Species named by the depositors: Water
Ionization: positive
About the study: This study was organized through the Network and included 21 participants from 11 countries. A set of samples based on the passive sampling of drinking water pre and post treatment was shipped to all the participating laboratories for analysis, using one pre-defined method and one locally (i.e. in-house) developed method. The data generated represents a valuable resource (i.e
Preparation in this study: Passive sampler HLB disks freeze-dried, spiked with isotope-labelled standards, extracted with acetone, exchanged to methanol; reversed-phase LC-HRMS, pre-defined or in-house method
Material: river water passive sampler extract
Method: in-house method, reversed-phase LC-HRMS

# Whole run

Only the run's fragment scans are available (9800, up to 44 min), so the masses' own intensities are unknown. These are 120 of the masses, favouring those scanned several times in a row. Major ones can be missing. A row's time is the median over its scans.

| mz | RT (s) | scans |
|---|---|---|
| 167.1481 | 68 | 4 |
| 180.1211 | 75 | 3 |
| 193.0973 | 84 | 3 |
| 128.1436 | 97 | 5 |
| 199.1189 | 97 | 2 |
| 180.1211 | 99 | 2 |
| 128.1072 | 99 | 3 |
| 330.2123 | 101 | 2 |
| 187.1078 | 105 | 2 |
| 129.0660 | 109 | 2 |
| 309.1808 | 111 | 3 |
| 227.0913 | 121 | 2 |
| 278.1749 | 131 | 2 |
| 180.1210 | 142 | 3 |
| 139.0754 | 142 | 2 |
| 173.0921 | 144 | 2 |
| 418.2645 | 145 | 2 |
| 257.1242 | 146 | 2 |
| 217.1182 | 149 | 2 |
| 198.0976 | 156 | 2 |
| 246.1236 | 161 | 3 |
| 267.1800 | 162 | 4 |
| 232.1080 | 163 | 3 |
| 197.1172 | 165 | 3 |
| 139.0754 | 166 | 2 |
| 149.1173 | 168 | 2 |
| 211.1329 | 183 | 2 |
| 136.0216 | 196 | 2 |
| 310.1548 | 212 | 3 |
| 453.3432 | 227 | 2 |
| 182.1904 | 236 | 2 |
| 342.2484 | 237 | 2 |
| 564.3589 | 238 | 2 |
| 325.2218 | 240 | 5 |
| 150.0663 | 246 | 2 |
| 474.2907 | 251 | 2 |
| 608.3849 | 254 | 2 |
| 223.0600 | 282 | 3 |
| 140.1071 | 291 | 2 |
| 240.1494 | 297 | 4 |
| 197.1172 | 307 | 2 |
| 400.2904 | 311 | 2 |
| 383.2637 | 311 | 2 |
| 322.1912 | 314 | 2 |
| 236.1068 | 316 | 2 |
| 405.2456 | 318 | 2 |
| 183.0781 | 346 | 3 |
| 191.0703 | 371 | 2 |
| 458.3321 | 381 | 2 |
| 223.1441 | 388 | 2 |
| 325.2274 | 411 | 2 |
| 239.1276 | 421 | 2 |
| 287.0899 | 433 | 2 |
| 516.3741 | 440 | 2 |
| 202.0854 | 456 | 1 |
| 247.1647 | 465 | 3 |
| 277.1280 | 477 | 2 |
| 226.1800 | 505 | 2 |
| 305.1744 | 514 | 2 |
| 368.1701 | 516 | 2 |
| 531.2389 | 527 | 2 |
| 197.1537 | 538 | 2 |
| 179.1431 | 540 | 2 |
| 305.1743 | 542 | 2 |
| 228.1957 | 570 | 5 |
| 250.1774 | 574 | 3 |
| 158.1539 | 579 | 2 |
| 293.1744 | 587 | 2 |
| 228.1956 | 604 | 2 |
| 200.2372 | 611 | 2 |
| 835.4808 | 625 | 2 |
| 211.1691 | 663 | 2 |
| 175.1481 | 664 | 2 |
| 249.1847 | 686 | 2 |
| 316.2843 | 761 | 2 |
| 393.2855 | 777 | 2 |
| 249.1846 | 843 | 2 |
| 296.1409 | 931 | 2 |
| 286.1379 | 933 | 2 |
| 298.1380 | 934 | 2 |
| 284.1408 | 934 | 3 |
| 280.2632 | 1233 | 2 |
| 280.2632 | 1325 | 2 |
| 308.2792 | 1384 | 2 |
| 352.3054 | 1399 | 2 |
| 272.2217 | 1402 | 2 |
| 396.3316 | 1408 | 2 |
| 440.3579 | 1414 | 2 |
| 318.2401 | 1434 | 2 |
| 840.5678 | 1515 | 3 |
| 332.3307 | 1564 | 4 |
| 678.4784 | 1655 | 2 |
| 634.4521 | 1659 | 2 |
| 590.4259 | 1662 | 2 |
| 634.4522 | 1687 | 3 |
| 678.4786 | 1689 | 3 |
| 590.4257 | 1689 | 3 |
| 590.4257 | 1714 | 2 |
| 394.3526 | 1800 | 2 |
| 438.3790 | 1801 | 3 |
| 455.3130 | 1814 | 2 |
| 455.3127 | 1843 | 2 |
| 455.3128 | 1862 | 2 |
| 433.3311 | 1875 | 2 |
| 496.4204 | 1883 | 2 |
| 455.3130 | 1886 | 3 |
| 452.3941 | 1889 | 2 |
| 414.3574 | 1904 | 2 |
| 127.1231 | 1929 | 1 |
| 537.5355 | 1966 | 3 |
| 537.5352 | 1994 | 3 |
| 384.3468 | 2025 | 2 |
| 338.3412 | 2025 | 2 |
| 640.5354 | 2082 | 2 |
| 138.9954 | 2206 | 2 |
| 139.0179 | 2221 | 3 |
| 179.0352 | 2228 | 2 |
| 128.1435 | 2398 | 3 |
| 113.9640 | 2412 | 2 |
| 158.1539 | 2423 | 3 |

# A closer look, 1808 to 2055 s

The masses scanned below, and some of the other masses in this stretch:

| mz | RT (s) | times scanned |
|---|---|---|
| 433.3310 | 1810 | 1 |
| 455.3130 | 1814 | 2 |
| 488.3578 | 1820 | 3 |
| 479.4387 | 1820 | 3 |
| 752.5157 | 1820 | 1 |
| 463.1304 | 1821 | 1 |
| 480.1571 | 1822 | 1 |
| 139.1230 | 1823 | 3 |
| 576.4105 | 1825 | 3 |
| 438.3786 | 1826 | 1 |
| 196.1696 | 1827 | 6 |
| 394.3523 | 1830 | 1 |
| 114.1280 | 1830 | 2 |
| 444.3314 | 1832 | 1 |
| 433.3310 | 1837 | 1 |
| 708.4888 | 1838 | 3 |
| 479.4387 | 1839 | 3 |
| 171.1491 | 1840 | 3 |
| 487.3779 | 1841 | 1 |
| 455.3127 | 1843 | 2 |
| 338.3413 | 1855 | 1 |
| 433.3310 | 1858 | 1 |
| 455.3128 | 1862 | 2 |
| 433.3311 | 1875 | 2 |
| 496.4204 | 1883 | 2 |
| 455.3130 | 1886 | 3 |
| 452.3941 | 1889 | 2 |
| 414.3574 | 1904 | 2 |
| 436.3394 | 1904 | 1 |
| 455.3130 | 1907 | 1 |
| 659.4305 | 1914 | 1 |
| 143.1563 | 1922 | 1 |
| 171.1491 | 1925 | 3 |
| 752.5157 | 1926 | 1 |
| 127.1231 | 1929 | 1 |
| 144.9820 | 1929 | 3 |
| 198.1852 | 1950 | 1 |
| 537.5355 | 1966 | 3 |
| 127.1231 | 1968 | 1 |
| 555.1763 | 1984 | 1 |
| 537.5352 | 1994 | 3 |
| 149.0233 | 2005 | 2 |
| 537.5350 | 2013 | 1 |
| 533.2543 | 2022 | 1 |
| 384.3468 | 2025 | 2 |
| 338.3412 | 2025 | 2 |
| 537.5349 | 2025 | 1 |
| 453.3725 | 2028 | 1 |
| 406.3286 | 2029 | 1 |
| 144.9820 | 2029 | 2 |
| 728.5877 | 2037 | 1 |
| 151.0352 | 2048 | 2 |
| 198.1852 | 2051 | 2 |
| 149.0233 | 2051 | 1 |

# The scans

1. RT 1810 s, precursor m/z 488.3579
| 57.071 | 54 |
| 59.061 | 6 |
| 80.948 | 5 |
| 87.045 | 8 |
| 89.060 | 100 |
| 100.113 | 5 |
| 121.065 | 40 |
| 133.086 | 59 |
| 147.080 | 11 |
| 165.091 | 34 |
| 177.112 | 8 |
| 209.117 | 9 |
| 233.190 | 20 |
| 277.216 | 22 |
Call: Likely CC(C)(C)CC(C)(C)c1ccc(OCCOCCOCCOCCOCCOCCO)cc1 (C26H46O7, [M+NH4]+). Confidence 0.76. Class: Benzene and substituted derivatives.
Structure candidates for C26H46O7 [M+NH4]+, most likely first:
- CC(C)(C)CC(C)(C)c1ccc(OCCOCCOCCOCCOCCOCCO)cc1 76%
- none of these 24%

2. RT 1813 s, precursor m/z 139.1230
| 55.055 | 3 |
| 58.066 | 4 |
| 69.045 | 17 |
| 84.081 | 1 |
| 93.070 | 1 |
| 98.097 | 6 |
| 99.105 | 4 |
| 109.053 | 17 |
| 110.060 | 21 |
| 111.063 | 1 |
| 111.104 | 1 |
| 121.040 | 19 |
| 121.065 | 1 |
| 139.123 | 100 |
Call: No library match. Formula: undetermined. Fragments with one fitting formula: 98.097 C6H12N+, 93.070 C7H9+, 84.081 C5H10N+.

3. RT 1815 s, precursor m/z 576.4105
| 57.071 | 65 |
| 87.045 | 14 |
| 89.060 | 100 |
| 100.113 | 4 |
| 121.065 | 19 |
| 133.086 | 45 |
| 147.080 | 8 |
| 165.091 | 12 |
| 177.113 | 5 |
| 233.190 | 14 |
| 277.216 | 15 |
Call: Likely Anapoe-X-114, CC(C)(C)CC(C)(C)c1ccc(OCCOCCOCCOCCOCCOCCOCCOCCO)cc1 (C30H54O9, [M+NH4]+). Confidence 0.72. Class: Benzene and substituted derivatives.
Structure candidates for C30H54O9 [M+NH4]+, most likely first:
- Anapoe-X-114, CC(C)(C)CC(C)(C)c1ccc(OCCOCCOCCOCCOCCOCCOCCOCCO)cc1 72%
- none of these 28%

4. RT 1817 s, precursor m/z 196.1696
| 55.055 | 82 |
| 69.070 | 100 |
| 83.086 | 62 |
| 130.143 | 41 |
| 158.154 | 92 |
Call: Ion C12H22NO+, likely [M+H]+ of C12H21NO; structure open. Confidence 0.78.

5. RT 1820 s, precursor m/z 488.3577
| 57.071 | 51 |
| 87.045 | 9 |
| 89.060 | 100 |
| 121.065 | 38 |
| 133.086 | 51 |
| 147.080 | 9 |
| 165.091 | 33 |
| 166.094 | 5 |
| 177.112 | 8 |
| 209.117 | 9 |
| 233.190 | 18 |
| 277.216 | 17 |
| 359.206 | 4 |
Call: Likely CC(C)(C)CC(C)(C)c1ccc(OCCOCCOCCOCCOCCOCCO)cc1 (C26H46O7, [M+NH4]+). Confidence 0.77. Class: Benzene and substituted derivatives.
Structure candidates for C26H46O7 [M+NH4]+, most likely first:
- CC(C)(C)CC(C)(C)c1ccc(OCCOCCOCCOCCOCCOCCO)cc1 77%
- none of these 23%

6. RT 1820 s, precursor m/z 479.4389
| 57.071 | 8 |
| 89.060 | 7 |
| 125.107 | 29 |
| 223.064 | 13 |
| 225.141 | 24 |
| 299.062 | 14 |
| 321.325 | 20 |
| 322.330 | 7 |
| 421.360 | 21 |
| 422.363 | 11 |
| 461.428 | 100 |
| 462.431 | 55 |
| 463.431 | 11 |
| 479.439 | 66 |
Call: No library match. Formula: undetermined. Losses from the precursor: H2O to 461.428. Fragments with one fitting formula: 125.107 C7H13N2+, 89.060 C4H9O2+.

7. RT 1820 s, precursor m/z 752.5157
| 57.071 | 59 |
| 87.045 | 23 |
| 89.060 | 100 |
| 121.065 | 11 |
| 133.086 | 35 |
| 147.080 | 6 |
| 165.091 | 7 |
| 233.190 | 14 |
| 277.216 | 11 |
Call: Likely CC(C)(C)CC(C)(C)c1ccc(OCCOCCOCCOCCOCCOCCOCCOCCOCCOCCOCCOCCO)cc1 (C38H70O13, [M+NH4]+). Confidence 0.75. Class: Benzene and substituted derivatives.
Structure candidates for C38H70O13 [M+NH4]+, most likely first:
- CC(C)(C)CC(C)(C)c1ccc(OCCOCCOCCOCCOCCOCCOCCOCCOCCOCCOCCOCCO)cc1 75%
- CCCCCCCCc1ccc(OCCOCCOCCOCCOCCOCCOCCOCCOCCOCCOCCOCCO)cc1 4%
- none of these 21%

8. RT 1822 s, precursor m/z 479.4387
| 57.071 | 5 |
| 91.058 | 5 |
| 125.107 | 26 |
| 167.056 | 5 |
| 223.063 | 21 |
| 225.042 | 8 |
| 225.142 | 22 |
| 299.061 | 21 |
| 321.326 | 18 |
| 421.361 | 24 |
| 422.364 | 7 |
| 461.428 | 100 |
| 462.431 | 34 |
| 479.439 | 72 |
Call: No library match. Formula: undetermined. Losses from the precursor: H2O to 461.428. Fragments with one fitting formula: 125.107 C7H13N2+.

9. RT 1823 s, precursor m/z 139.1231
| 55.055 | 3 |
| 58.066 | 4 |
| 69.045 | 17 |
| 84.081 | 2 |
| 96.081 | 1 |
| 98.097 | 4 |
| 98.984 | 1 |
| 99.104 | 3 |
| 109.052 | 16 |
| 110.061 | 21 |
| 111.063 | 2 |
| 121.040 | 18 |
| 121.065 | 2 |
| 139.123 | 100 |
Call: Best ion formula, uncertain: C8H15N2+. This spectrum alone may not be enough to confirm it.

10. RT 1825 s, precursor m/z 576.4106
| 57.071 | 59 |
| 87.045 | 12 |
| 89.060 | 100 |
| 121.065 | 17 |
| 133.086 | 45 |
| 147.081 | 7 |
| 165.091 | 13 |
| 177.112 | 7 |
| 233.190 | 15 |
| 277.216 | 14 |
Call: Likely Anapoe-X-114, CC(C)(C)CC(C)(C)c1ccc(OCCOCCOCCOCCOCCOCCOCCOCCO)cc1 (C30H54O9, [M+NH4]+). Confidence 0.72. Class: Benzene and substituted derivatives.
Structure candidates for C30H54O9 [M+NH4]+, most likely first:
- Anapoe-X-114, CC(C)(C)CC(C)(C)c1ccc(OCCOCCOCCOCCOCCOCCOCCOCCO)cc1 72%
- none of these 28%

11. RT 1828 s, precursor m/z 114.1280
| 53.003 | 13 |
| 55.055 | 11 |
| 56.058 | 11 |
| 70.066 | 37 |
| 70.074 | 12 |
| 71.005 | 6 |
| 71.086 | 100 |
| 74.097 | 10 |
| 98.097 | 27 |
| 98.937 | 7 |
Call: Best ion formula, uncertain: C7H16N+. Confidence 0.67.

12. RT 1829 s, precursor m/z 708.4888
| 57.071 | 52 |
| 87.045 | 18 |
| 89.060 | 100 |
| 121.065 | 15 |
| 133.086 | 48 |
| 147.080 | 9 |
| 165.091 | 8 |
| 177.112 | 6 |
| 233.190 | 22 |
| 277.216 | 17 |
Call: Likely Octoxynol-11, CC(C)(C)CC(C)(C)c1ccc(OCCOCCOCCOCCOCCOCCOCCOCCOCCOCCOCCO)cc1 (C36H66O12, [M+NH4]+). Confidence 0.76. Class: Benzene and substituted derivatives.
Structure candidates for C36H66O12 [M+NH4]+, most likely first:
- Octoxynol-11, CC(C)(C)CC(C)(C)c1ccc(OCCOCCOCCOCCOCCOCCOCCOCCOCCOCCOCCO)cc1 76%
- CCCCCCCCc1ccc(OCCOCCOCCOCCOCCOCCOCCOCCOCCOCCOCCO)cc1 3%
- none of these 21%

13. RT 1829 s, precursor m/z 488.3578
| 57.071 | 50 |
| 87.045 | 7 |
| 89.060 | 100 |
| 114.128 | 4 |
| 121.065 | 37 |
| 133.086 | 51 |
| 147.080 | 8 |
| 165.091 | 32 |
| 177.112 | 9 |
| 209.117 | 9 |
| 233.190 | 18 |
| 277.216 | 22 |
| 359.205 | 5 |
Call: Likely CC(C)(C)CC(C)(C)c1ccc(OCCOCCOCCOCCOCCOCCO)cc1 (C26H46O7, [M+NH4]+). Confidence 0.77. Class: Benzene and substituted derivatives.
Structure candidates for C26H46O7 [M+NH4]+, most likely first:
- CC(C)(C)CC(C)(C)c1ccc(OCCOCCOCCOCCOCCOCCO)cc1 77%
- none of these 23%

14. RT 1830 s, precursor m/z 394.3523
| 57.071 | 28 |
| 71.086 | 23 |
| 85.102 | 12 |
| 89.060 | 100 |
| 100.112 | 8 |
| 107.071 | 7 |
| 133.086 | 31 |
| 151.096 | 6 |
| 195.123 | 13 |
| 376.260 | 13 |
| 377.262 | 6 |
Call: Ion C21H48NO5+, likely [M+NH4]+ of C21H44O5; structure open. Confidence 0.95. Class: Organooxygen compounds.

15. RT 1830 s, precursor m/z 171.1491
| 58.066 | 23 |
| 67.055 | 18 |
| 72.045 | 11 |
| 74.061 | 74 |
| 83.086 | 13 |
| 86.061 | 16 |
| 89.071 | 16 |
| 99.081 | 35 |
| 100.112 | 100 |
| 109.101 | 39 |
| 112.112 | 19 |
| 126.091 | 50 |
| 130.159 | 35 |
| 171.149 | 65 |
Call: Ion C9H19N2O+, likely [M+H]+ of C9H18N2O; structure open. Confidence 0.87.

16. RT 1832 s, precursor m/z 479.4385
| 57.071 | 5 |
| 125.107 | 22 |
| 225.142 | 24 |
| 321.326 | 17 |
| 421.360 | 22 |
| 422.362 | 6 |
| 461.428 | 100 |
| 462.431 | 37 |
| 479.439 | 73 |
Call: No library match. Formula: undetermined. Losses from the precursor: H2O to 461.428. Fragments with one fitting formula: 125.107 C7H13N2+.

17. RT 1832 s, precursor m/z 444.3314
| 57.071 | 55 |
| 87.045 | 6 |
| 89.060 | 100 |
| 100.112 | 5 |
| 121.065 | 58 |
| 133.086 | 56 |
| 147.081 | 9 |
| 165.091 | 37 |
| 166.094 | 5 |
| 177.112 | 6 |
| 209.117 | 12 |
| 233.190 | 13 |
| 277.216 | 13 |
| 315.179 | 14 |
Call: Likely CC(C)(C)CC(C)(C)c1ccc(OCCOCCOCCOCCOCCO)cc1 (C24H42O6, [M+NH4]+). Confidence 0.75. Class: Benzene and substituted derivatives.
Structure candidates for C24H42O6 [M+NH4]+, most likely first:
- CC(C)(C)CC(C)(C)c1ccc(OCCOCCOCCOCCOCCO)cc1 75%
- none of these 25%

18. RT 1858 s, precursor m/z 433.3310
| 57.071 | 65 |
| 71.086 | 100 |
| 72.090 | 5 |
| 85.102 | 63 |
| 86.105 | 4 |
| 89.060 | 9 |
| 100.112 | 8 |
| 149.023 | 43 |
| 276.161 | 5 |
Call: Ion C27H45O4+, likely [M+H]+ of C27H44O4; structure open. Confidence 0.91. Class: Benzene and substituted derivatives.
Structure candidates for C27H44O4 [M+H]+, most likely first:
- CC(C)CCCCCCCOC(=O)c1ccccc1C(=O)OCCCCCCC(C)C 14%
- 2-O-decyl 1-O-nonyl benzene-1,2-dicarboxylate, CCCCCCCCCCOC(=O)c1ccccc1C(=O)OCCCCCCCCC 9%
- none of these 77%

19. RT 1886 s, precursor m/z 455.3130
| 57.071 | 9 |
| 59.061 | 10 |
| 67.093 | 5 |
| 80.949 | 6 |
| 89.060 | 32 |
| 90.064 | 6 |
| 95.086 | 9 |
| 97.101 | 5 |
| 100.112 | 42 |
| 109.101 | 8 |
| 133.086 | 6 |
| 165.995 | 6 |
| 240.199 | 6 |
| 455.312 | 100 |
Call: Composition C27H44NaO4+; not identified further. This ion alone may not settle the call.

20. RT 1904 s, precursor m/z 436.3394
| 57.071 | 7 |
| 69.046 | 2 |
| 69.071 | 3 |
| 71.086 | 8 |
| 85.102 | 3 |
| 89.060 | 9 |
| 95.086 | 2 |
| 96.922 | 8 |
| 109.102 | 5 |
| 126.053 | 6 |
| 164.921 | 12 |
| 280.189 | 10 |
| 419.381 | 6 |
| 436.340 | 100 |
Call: Ion C24H47NNaO4+, likely [M+Na]+ of C24H47NO4; structure open. Confidence 0.92. Class: Carboxylic acids and derivatives. This ion alone may not settle the call.

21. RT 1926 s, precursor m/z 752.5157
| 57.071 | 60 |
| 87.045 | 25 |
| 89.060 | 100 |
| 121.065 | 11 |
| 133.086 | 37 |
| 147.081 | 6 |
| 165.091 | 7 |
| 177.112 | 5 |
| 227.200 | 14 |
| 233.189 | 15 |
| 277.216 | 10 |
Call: Likely CC(C)(C)CC(C)(C)c1ccc(OCCOCCOCCOCCOCCOCCOCCOCCOCCOCCOCCOCCO)cc1 (C38H70O13, [M+NH4]+). Confidence 0.75. Class: Benzene and substituted derivatives.
Structure candidates for C38H70O13 [M+NH4]+, most likely first:
- CC(C)(C)CC(C)(C)c1ccc(OCCOCCOCCOCCOCCOCCOCCOCCOCCOCCOCCOCCO)cc1 75%
- CCCCCCCCc1ccc(OCCOCCOCCOCCOCCOCCOCCOCCOCCOCCOCCOCCO)cc1 4%
- none of these 21%

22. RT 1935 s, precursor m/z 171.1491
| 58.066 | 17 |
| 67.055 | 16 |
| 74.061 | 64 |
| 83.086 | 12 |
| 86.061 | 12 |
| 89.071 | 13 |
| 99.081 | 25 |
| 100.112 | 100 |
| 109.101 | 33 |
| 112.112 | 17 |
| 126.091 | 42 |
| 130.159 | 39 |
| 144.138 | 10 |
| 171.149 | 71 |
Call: Ion C9H19N2O+, likely [M+H]+ of C9H18N2O; structure open. Confidence 0.87.

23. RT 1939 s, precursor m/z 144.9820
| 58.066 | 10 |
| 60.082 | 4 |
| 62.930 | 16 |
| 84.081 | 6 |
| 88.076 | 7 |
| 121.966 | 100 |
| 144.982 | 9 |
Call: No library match. Formula: undetermined.

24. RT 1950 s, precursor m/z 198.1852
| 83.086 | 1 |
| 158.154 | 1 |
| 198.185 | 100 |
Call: Ion C12H24NO+, likely [M+H]+ of C12H23NO; structure open. This scan alone may not settle the call. Confidence 0.78.
Structure candidates for C12H23NO [M+H]+, most likely first:
- Azacyclotridecan-2-one, O=C1CCCCCCCCCCCN1 23%
- 4-(2,2,3-trimethylcyclopentyl)butanamide, CC1CCC(CCCC(N)=O)C1(C)C 4%
- none of these 73%

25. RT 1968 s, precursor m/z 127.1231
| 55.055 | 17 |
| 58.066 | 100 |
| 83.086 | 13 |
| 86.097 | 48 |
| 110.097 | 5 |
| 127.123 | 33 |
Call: Composition C7H15N2+; not identified further. Confidence 1.00.

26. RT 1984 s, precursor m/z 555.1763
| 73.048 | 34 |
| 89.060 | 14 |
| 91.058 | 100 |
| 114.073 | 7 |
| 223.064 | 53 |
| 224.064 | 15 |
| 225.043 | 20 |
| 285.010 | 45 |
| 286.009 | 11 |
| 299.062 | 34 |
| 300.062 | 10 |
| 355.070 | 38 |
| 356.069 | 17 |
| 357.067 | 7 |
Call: Reads as siloxane background ion. Confidence 0.95.

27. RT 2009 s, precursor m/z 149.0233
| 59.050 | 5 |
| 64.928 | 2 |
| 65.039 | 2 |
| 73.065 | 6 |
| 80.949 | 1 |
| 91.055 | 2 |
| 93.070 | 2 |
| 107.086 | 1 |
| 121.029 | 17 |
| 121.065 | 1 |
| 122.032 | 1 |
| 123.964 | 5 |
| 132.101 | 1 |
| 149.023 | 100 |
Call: Composition C8H5O3+; not identified further. May be an in-source fragment.

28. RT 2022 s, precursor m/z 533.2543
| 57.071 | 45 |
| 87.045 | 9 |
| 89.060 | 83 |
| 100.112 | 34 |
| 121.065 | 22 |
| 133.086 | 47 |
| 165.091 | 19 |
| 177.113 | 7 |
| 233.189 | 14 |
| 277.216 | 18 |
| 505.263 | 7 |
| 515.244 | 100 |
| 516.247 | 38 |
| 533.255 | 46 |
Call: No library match. Formula: undetermined. Losses from the precursor: H2O to 515.244. Fragments with one fitting formula: 133.086 C6H13O3+, 121.065 C8H9O+, 100.112 C6H14N+. Possible markers: 133.086 (polyethylene glycol unit).

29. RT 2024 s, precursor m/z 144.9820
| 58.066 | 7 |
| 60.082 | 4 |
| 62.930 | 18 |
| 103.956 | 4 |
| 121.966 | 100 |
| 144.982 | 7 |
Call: Reads as inorganic or metal-containing ion. This scan alone may not settle the call. Confidence 0.78.

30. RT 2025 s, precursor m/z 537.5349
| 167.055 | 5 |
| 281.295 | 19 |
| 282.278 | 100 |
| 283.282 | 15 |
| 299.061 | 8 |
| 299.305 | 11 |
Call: Likely N-[2-(hexadecanoylamino)ethyl]hexadecanamide, CCCCCCCCCCCCCCCC(=O)NCCNC(=O)CCCCCCCCCCCCCCC or a close isomer (C34H68N2O2, [M+H]+). Confidence 0.72. Class: Fatty Acyls.

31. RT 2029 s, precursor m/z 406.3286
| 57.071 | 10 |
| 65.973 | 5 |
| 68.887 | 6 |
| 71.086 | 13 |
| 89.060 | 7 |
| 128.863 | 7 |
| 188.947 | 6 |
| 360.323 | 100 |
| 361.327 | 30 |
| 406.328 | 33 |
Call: Composition C23H45NNaO3+; not identified further. This ion alone may not settle the call.

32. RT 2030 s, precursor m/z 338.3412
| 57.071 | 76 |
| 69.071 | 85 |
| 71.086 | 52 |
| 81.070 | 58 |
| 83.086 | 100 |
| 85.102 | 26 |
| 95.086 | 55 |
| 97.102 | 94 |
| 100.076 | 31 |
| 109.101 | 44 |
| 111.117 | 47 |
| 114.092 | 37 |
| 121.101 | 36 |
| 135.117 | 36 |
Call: Ion C22H44NO+, likely [M+H]+ of C22H43NO; structure open. Confidence 0.94. Class: Fatty Acyls.

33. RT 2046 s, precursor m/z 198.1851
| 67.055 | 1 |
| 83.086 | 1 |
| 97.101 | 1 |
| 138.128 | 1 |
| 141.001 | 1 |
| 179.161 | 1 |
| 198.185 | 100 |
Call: Ion C12H24NO+, likely [M+H]+ of C12H23NO; structure open. Confidence 0.72.
Structure candidates for C12H23NO [M+H]+, most likely first:
- 4-(2,2,3-trimethylcyclopentyl)butanamide, CC1CCC(CCCC(N)=O)C1(C)C 12%
- none of these 88%

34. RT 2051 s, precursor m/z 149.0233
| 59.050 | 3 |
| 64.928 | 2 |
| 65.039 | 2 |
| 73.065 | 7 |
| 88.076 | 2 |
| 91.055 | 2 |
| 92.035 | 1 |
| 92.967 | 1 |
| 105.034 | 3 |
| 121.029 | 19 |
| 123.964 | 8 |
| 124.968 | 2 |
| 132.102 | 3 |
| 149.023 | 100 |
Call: Composition C8H5O3+; not identified further. May be an in-source fragment.

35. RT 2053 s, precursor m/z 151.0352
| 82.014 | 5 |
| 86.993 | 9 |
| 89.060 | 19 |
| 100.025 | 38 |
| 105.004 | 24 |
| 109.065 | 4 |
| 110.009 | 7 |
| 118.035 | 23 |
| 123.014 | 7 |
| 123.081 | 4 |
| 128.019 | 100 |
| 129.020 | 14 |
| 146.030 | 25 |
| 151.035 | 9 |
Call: Probably not a sample metabolite as such: magnesium adduct ion, MgC5H7N2O2+. Confidence 0.79.

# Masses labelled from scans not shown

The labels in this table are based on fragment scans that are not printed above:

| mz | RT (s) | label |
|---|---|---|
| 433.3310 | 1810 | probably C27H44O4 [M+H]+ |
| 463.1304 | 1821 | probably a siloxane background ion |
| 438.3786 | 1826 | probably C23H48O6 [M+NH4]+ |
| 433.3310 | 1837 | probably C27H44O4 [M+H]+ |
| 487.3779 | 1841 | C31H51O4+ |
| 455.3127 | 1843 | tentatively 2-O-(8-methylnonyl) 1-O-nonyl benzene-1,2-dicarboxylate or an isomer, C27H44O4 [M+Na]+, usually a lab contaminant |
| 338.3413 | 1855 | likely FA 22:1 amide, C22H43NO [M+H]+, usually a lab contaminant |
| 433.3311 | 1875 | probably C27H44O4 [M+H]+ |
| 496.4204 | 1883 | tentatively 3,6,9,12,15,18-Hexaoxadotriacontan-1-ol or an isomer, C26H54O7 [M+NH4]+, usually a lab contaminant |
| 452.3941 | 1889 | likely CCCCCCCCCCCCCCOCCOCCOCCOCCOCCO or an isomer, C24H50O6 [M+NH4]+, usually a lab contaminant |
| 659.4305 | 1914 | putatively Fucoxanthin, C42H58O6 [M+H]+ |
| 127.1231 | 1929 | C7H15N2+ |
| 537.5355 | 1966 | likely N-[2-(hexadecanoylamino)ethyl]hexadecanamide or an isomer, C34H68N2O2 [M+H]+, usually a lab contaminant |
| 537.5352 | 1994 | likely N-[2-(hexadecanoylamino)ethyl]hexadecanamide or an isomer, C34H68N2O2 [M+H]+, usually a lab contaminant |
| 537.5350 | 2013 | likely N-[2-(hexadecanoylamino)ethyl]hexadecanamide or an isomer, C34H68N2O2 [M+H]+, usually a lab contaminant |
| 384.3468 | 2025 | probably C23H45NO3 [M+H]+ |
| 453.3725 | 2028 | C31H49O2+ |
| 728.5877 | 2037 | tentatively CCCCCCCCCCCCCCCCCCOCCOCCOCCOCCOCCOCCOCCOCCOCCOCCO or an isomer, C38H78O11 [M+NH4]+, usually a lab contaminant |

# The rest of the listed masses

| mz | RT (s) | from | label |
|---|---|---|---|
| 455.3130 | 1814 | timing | probably [M+Na]+ of the molecule that gives 433.3310 (C27H44O4) |
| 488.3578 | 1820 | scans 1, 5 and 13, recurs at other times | likely CC(C)(C)CC(C)(C)c1ccc(OCCOCCOCCOCCOCCOCCO)cc1, C26H46O7 [M+NH4]+, usually a lab contaminant (perhaps background, or a peak's tail) |
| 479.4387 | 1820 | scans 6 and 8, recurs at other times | unknown (perhaps background, or a peak's tail) |
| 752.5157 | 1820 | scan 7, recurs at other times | likely CC(C)(C)CC(C)(C)c1ccc(OCCOCCOCCOCCOCCOCCOCCOCCOCCOCCOCCOCCO)cc1, C38H70O13 [M+NH4]+, usually a lab contaminant (perhaps background, or a peak's tail) |
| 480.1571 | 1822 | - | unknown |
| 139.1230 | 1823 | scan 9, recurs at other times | tentatively C8H15N2+ (perhaps background, or a peak's tail) |
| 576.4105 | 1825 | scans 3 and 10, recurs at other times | likely Anapoe-X-114, C30H54O9 [M+NH4]+, usually a lab contaminant (perhaps background, or a peak's tail) |
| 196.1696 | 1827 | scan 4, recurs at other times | probably C12H21NO [M+H]+ (perhaps background, or a peak's tail) |
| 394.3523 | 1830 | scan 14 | probably C21H44O5 [M+NH4]+ |
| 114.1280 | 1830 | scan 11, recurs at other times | tentatively C7H16N+ (perhaps background, or a peak's tail) |
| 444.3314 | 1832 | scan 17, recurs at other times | likely CC(C)(C)CC(C)(C)c1ccc(OCCOCCOCCOCCOCCO)cc1, C24H42O6 [M+NH4]+, usually a lab contaminant (perhaps background, or a peak's tail) |
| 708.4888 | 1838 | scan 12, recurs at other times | likely Octoxynol-11, C36H66O12 [M+NH4]+, usually a lab contaminant (perhaps background, or a peak's tail) |
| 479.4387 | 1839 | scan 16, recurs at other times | unknown (perhaps background, or a peak's tail) |
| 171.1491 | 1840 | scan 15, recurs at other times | probably C9H18N2O [M+H]+ (perhaps background, or a peak's tail) |
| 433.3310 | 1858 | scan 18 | probably C27H44O4 [M+H]+ |
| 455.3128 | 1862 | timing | probably [M+Na]+ of the molecule that gives 433.3310 (C27H44O4) |
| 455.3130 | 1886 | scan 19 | probably C27H44NaO4+ |
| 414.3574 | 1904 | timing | probably [M+H]+ of the molecule that gives 436.3394 (C24H47NO4) |
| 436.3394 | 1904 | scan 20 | probably C24H47NO4 [M+Na]+ |
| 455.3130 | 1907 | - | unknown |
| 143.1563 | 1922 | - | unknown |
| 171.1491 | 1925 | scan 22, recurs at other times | probably C9H18N2O [M+H]+ (perhaps background, or a peak's tail) |
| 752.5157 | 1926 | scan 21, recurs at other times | likely CC(C)(C)CC(C)(C)c1ccc(OCCOCCOCCOCCOCCOCCOCCOCCOCCOCCOCCOCCO)cc1, C38H70O13 [M+NH4]+, usually a lab contaminant (perhaps background, or a peak's tail) |
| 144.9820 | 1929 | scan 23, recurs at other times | unknown (perhaps background, or a peak's tail) |
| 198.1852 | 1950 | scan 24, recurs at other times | probably C12H23NO [M+H]+ (perhaps background, or a peak's tail) |
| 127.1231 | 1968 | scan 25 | C7H15N2+ |
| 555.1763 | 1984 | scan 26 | probably a siloxane background ion |
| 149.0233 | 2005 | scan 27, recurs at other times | probably C8H5O3+ (perhaps background, or a peak's tail) |
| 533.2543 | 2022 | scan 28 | unknown |
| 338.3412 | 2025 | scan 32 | probably C22H43NO [M+H]+ |
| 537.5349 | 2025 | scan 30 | likely N-[2-(hexadecanoylamino)ethyl]hexadecanamide or an isomer, C34H68N2O2 [M+H]+, usually a lab contaminant |
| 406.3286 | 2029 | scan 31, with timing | probably [M+Na]+ of the molecule that gives 384.3468 (C23H45NO3) |
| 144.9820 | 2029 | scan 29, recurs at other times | probably an inorganic or metal-containing ion (perhaps background, or a peak's tail) |
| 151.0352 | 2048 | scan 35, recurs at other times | probably a magnesium adduct ion (perhaps background, or a peak's tail) |
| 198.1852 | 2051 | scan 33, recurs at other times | probably C12H23NO [M+H]+ (perhaps background, or a peak's tail) |
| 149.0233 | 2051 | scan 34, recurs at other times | probably C8H5O3+ (perhaps background, or a peak's tail) |

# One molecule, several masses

- At 1810 s, 2 masses probably come from one molecule, C27H44O4: 433.3310 [M+H]+ and 455.3130 [M+Na]+.
- At 1858 s, 2 masses probably come from one molecule, C27H44O4: 433.3310 [M+H]+ and 455.3128 [M+Na]+.
- At 1904 s, 2 masses probably come from one molecule, C24H47NO4: 436.3394 [M+Na]+ and 414.3574 [M+H]+.
- At 2025 s, 2 masses probably come from one molecule, C23H45NO3: 384.3468 [M+H]+ and 406.3286 [M+Na]+.